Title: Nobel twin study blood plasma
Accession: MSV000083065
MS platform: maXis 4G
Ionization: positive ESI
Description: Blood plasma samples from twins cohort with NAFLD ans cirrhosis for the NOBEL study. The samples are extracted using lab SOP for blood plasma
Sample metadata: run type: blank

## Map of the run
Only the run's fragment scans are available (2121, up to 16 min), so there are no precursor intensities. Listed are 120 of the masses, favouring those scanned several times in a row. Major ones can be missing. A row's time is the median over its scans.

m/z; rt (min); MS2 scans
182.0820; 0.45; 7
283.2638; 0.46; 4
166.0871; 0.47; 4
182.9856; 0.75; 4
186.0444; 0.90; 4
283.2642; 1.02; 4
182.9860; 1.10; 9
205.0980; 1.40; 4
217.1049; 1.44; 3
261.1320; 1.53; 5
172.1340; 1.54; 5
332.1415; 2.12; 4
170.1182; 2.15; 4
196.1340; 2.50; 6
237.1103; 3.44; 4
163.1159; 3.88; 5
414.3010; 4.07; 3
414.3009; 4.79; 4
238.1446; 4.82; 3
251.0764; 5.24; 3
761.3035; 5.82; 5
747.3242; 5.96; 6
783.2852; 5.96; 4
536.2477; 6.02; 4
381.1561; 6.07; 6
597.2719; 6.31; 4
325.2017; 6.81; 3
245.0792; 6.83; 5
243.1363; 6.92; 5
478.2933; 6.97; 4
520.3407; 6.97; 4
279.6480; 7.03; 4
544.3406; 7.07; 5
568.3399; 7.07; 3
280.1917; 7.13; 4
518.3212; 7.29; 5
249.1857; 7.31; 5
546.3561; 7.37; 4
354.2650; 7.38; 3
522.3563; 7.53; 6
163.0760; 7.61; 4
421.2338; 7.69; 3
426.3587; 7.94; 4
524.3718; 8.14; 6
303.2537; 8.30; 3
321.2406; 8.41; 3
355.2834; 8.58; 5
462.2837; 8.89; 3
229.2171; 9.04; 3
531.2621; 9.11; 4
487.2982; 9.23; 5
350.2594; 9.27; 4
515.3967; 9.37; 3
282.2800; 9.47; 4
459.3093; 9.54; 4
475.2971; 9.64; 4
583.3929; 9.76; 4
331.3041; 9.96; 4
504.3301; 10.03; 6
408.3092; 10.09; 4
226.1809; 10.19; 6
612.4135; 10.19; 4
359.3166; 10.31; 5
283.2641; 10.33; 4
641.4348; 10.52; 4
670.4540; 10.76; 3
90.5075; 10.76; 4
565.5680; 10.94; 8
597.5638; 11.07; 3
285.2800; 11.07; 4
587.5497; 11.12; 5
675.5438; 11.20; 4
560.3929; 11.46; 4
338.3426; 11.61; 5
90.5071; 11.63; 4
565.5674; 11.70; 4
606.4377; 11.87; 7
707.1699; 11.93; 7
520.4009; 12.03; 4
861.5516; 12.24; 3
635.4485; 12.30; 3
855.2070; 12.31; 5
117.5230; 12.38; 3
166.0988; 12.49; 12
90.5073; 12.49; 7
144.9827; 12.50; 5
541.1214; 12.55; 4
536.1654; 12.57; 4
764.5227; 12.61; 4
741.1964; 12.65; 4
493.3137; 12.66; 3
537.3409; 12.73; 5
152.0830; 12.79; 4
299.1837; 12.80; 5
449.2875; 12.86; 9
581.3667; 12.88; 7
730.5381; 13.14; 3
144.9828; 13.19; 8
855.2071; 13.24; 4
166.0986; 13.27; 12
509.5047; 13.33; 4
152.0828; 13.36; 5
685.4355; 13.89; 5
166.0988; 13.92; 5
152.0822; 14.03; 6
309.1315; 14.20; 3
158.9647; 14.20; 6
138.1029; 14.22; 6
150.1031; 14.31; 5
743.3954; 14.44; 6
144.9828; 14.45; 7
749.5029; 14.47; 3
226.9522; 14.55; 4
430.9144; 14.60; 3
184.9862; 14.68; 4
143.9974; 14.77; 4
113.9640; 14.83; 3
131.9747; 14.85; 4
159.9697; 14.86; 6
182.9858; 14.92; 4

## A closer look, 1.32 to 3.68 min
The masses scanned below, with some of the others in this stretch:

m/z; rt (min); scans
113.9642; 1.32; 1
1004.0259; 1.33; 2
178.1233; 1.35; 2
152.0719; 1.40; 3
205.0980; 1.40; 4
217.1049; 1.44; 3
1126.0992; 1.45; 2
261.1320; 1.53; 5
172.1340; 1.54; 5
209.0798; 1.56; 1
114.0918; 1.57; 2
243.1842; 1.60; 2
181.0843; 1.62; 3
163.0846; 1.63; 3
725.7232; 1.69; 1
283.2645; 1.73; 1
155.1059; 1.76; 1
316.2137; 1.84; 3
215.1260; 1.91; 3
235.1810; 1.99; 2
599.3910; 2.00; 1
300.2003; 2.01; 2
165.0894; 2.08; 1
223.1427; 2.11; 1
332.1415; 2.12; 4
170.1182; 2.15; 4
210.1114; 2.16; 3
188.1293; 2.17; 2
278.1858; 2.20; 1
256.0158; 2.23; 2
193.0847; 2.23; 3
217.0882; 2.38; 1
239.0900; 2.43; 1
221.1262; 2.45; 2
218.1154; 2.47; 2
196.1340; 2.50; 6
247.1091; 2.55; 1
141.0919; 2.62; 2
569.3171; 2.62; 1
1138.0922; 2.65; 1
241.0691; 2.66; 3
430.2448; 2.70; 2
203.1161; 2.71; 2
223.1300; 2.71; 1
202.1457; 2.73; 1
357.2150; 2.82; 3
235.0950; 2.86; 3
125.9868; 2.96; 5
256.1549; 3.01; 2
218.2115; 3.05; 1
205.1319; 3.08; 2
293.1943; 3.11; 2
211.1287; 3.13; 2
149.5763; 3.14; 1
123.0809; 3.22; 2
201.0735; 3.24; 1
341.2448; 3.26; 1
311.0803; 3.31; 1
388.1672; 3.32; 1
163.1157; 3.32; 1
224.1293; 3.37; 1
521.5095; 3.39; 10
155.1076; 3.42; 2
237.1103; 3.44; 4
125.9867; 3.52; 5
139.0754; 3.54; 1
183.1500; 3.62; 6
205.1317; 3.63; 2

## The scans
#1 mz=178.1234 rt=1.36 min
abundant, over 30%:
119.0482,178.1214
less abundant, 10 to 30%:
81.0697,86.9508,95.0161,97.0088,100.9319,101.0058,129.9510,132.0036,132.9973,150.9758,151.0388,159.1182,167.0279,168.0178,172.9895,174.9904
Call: Low-mass fragments fit 81.0697 C6H9+.

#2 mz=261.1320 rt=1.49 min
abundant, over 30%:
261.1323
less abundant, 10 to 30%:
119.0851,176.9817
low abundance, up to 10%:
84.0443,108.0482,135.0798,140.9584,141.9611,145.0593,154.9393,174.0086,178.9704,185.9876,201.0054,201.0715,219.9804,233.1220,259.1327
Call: Low-mass fragments fit 119.0851 C9H11+, 84.0443 C4H6NO+.

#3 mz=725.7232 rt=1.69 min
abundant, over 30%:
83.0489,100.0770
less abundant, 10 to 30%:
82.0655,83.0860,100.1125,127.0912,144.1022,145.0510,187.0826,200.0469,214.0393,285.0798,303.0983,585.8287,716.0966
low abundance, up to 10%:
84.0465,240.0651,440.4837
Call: Low-mass fragments fit 100.1125 C6H14N+, 83.0860 C6H11+, 82.0655 C5H8N+.

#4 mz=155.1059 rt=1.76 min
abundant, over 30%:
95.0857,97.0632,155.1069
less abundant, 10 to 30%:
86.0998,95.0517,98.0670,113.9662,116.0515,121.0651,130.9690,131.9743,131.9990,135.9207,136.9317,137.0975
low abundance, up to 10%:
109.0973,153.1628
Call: Neutral losses: C2H4O2 to 95.0857. Low-mass fragments fit 95.0857 C7H11+.

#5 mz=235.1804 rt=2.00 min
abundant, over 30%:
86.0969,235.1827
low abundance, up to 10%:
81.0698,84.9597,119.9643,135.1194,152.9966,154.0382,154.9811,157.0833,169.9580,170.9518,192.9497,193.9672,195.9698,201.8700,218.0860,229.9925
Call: Ion C14H23N2O+, likely [M+H]+ of C14H22N2O; structure open.

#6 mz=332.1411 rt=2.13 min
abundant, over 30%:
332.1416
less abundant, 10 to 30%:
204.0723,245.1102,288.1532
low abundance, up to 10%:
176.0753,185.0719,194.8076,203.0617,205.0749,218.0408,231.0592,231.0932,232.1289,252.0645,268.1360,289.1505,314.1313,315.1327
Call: Ion C17H19FN3O3+, likely [M+H]+ of C17H18FN3O3; structure open. Estimated probability 1.00. Likely class: Quinolines and derivatives.
Peak assignments: 332.1416 C17H19FN3O3+ (precursor); 314.1313 C17H17FN3O2+ (H2O lost); 288.1532 C16H19FN3O+ (CO2 lost); 245.1102 C14H14FN2O+ (C3H5NO2 lost); 176.0753 C10H9FN2+•

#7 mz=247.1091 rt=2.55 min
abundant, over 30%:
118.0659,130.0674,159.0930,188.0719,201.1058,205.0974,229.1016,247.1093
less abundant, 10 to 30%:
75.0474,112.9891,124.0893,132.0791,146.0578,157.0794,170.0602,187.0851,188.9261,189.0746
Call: Tentative composition C13H15N2O3+. This ion alone may not settle the call.

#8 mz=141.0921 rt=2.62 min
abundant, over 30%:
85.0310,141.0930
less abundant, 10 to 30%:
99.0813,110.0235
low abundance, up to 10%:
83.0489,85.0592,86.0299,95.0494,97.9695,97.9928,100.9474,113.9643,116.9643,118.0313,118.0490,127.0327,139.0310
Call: Neutral losses: C2H2O to 99.0813, C2H6O to 95.0494. Low-mass fragments fit 99.0813 C6H11O+.

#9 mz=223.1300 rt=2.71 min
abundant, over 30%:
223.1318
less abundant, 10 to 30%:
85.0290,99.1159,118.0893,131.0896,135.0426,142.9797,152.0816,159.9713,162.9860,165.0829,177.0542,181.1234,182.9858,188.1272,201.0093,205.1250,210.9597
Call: Low-mass fragments fit 152.0816 C7H10N3O+, 85.0290 C4H5O2+.

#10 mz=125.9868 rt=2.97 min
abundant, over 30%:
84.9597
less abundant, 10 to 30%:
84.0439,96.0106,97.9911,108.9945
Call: Likely inorganic or metal-containing ion. A better scan would help confirm this. Estimated probability 0.64.

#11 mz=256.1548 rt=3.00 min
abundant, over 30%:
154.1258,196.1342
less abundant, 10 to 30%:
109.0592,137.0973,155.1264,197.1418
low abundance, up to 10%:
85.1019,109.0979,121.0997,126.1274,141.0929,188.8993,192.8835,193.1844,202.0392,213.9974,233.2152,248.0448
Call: Tentative composition C13H22NO4+. Estimated probability 0.80.
Peak assignments: 196.1342 C11H18NO2+ (C2H4O2 lost); 137.0973 C9H13O+; 126.1274 C8H16N+; 85.1019 C6H13+

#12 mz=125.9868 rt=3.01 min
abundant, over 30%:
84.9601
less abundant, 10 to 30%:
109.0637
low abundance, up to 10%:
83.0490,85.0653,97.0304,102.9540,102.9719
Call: Tentative composition C3H6Cl2N+. A better scan would help confirm this. Estimated probability 0.82.
Peak assignments: 84.9601 CH3Cl2+ (C2H3N lost)

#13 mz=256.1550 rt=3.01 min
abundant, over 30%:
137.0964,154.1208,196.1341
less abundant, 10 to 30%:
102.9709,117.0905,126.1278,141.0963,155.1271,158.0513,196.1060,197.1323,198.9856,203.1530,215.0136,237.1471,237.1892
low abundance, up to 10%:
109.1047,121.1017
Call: Tentative composition C13H22NO4+. Estimated probability 0.80.
Peak assignments: 196.1341 C11H18NO2+ (C2H4O2 lost); 137.0964 C9H13O+; 126.1278 C8H16N+; 121.1017 C9H13+; 117.0905 C6H13O2+

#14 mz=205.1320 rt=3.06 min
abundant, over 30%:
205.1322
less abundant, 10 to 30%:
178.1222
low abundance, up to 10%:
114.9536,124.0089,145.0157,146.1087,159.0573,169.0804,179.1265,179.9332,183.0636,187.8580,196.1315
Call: Ion formula C10H18N2NaO+; adduct and structure open. A better scan would help confirm this.

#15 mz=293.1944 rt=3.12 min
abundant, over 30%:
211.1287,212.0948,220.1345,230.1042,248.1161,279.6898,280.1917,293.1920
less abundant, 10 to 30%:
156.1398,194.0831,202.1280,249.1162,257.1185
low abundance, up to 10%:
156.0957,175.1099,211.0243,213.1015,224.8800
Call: Low-mass fragments fit 156.1398 C9H18NO+.

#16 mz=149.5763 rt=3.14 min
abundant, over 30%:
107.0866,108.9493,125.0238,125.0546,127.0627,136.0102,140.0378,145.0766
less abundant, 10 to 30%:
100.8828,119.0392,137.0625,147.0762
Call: Unassigned.

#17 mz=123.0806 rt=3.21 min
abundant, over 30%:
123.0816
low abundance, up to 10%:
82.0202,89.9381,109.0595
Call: Ion C8H11O+, likely [M+H]+ of C8H10O; structure open.

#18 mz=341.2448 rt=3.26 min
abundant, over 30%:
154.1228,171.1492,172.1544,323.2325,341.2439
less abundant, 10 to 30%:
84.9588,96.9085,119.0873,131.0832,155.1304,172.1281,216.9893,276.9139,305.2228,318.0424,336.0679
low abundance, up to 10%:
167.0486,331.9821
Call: Formula candidates: C18H33N2O4+ 0.40.

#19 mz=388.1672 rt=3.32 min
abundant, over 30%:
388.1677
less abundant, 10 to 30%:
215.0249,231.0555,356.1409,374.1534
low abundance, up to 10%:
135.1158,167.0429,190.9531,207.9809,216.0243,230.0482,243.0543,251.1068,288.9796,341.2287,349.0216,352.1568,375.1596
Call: Neutral losses: CH4O to 356.1409.

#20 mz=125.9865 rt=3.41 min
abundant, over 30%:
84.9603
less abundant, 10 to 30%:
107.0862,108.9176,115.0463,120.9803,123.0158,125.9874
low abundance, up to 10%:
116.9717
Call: Likely inorganic or metal-containing ion. Estimated probability 0.65.

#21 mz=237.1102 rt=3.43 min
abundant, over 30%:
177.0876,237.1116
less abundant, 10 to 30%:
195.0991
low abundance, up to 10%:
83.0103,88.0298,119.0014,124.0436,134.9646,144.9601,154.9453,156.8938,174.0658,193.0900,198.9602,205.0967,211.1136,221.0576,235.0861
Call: Tentative composition C11H18NaO4+. A better scan would help confirm this.

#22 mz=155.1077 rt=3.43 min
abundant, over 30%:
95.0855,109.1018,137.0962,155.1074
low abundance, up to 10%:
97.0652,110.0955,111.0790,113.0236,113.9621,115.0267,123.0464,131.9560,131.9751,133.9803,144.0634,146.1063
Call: Ion C9H15O2+, likely [M+H]+ of C9H14O2; structure open. A better scan would help confirm this. Estimated probability 0.85.
Peak assignments: 155.1074 C9H15O2+ (precursor); 137.0962 C9H13O+ (H2O lost); 109.1018 C8H13+ (CH2O2 lost); 97.0652 C6H9O+ (C3H6O lost); 95.0855 C7H11+ (C2H4O2 lost)
Chance of each structure for C9H14O2 [M+H]+: 2-nonen-4-olide, CCCCCC1C=CC(=O)O1 (23%); Levodione, CC1CC(=O)CC(C)(C)C1=O (3%); other (74%)

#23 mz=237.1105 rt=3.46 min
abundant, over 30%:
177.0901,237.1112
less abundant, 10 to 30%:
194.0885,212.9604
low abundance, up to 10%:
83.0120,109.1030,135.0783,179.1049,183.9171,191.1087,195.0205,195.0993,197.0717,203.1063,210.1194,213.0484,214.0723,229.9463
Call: Tentative composition C11H18NaO4+. A better scan would help confirm this.

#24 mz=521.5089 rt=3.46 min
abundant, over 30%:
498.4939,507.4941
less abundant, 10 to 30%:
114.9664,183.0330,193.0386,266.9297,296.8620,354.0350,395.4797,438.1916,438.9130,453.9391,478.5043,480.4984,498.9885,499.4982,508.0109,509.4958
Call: Neutral losses: HNCO to 478.5043.

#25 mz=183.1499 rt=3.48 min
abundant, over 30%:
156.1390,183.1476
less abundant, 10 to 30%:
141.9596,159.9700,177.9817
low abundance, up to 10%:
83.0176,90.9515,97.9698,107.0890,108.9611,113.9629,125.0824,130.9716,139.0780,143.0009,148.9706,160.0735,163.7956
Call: Neutral losses: HCN to 156.1390. Low-mass fragments fit 156.1390 C9H18NO+.

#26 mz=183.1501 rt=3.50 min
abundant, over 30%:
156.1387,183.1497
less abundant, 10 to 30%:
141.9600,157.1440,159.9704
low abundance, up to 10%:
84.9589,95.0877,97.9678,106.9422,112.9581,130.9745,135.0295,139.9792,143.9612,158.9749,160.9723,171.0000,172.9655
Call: Ion formula C10H19N2O+; adduct and structure open. A better scan would help confirm this.

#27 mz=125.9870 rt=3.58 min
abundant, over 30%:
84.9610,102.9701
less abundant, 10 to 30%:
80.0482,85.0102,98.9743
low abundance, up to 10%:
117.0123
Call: Reads as calcium adduct ion (CaC3H4NO2+). Estimated probability 0.65.

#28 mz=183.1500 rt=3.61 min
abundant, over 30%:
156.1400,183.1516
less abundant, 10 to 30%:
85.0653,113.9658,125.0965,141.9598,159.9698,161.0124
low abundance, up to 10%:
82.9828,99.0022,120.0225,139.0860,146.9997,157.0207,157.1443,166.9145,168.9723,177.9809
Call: Neutral losses: HCN to 156.1400. Low-mass fragments fit 85.0653 C5H9O+.

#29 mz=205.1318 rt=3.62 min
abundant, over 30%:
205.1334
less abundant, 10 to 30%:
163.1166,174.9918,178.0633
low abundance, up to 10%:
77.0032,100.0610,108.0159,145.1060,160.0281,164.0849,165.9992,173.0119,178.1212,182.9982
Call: Tentative composition C10H18N2NaO+. A better scan would help confirm this.

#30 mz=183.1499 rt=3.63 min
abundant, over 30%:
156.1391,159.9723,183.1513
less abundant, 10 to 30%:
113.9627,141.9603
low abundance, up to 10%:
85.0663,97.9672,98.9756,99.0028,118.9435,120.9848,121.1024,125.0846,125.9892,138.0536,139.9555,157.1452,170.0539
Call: Ion C10H19N2O+, likely [M+H]+ of C10H18N2O; structure open. Estimated probability 0.87.
Peak assignments: 183.1513 C10H19N2O+ (precursor); 156.1391 C9H18NO+ (HCN lost); 121.1024 C9H13+ (CH6N2O lost)

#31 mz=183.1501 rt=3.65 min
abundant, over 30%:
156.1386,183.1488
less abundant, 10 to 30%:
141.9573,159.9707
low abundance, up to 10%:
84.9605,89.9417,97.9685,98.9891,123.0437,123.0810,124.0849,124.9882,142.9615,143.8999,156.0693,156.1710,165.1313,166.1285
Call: Ion C10H19N2O+, likely [M+H]+ of C10H18N2O; structure open. A better scan would help confirm this. Estimated probability 0.86.
Peak assignments: 183.1488 C10H19N2O+ (precursor); 156.1386 C9H18NO+ (HCN lost)

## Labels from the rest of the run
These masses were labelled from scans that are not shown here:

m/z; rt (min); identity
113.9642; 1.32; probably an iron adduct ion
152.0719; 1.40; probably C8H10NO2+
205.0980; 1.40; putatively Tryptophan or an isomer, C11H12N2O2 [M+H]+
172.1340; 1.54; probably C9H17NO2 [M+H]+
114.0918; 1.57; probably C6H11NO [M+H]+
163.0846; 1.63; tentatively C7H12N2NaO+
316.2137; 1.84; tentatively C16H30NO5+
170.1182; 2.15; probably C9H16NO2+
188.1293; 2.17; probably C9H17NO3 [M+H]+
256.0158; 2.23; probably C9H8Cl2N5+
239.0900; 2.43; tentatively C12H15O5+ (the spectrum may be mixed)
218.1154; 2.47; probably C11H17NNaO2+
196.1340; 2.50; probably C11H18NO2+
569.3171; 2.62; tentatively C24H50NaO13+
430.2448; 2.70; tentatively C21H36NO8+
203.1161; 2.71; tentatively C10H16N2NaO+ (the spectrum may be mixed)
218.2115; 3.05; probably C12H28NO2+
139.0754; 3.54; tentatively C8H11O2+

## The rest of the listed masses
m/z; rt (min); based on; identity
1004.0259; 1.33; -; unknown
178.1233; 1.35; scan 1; unknown
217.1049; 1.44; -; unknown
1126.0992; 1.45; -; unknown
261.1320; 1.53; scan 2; unknown
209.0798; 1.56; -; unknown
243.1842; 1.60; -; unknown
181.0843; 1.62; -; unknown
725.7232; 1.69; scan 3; unknown
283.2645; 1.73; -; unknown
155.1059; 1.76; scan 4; unknown
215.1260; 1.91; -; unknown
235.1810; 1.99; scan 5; probably C14H22N2O [M+H]+
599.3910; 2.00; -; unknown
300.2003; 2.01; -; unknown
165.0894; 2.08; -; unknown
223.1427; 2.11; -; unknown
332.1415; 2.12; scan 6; probably C17H18FN3O3 [M+H]+
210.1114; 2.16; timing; probably [M+Na]+ of the molecule that gives 188.1293 (C9H17NO3)
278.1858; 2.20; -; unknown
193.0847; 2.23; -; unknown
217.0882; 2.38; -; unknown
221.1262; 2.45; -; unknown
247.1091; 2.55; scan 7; tentatively C13H15N2O3+
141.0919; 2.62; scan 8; unknown
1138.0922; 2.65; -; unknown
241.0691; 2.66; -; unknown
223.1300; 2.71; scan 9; unknown
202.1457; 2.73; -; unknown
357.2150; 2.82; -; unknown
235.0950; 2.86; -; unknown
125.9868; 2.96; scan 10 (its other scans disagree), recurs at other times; probably an inorganic or metal-containing ion (perhaps background, or a peak's tail)
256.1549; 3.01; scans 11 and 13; tentatively C13H22NO4+
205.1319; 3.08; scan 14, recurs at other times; probably C10H18N2NaO+ (perhaps background, or a peak's tail)
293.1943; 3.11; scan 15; unknown
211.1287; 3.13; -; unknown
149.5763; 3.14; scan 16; unknown
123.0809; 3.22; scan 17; probably C8H10O [M+H]+
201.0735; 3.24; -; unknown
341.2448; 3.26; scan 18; unknown
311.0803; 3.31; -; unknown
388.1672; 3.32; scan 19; unknown
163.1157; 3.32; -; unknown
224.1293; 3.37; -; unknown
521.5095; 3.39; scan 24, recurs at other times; unknown (perhaps background, or a peak's tail)
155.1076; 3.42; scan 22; probably C9H14O2 [M+H]+
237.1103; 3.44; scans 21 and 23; tentatively C11H18NaO4+
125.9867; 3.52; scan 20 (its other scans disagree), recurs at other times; probably an inorganic or metal-containing ion (perhaps background, or a peak's tail)
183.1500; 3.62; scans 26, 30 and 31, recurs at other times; probably C10H18N2O [M+H]+ (perhaps background, or a peak's tail)
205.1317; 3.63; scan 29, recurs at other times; tentatively C10H18N2NaO+ (perhaps background, or a peak's tail)

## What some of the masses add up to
- At 2.17 min, 2 masses probably come from one molecule, C9H17NO3: 188.1293 [M+H]+ and 210.1114 [M+Na]+.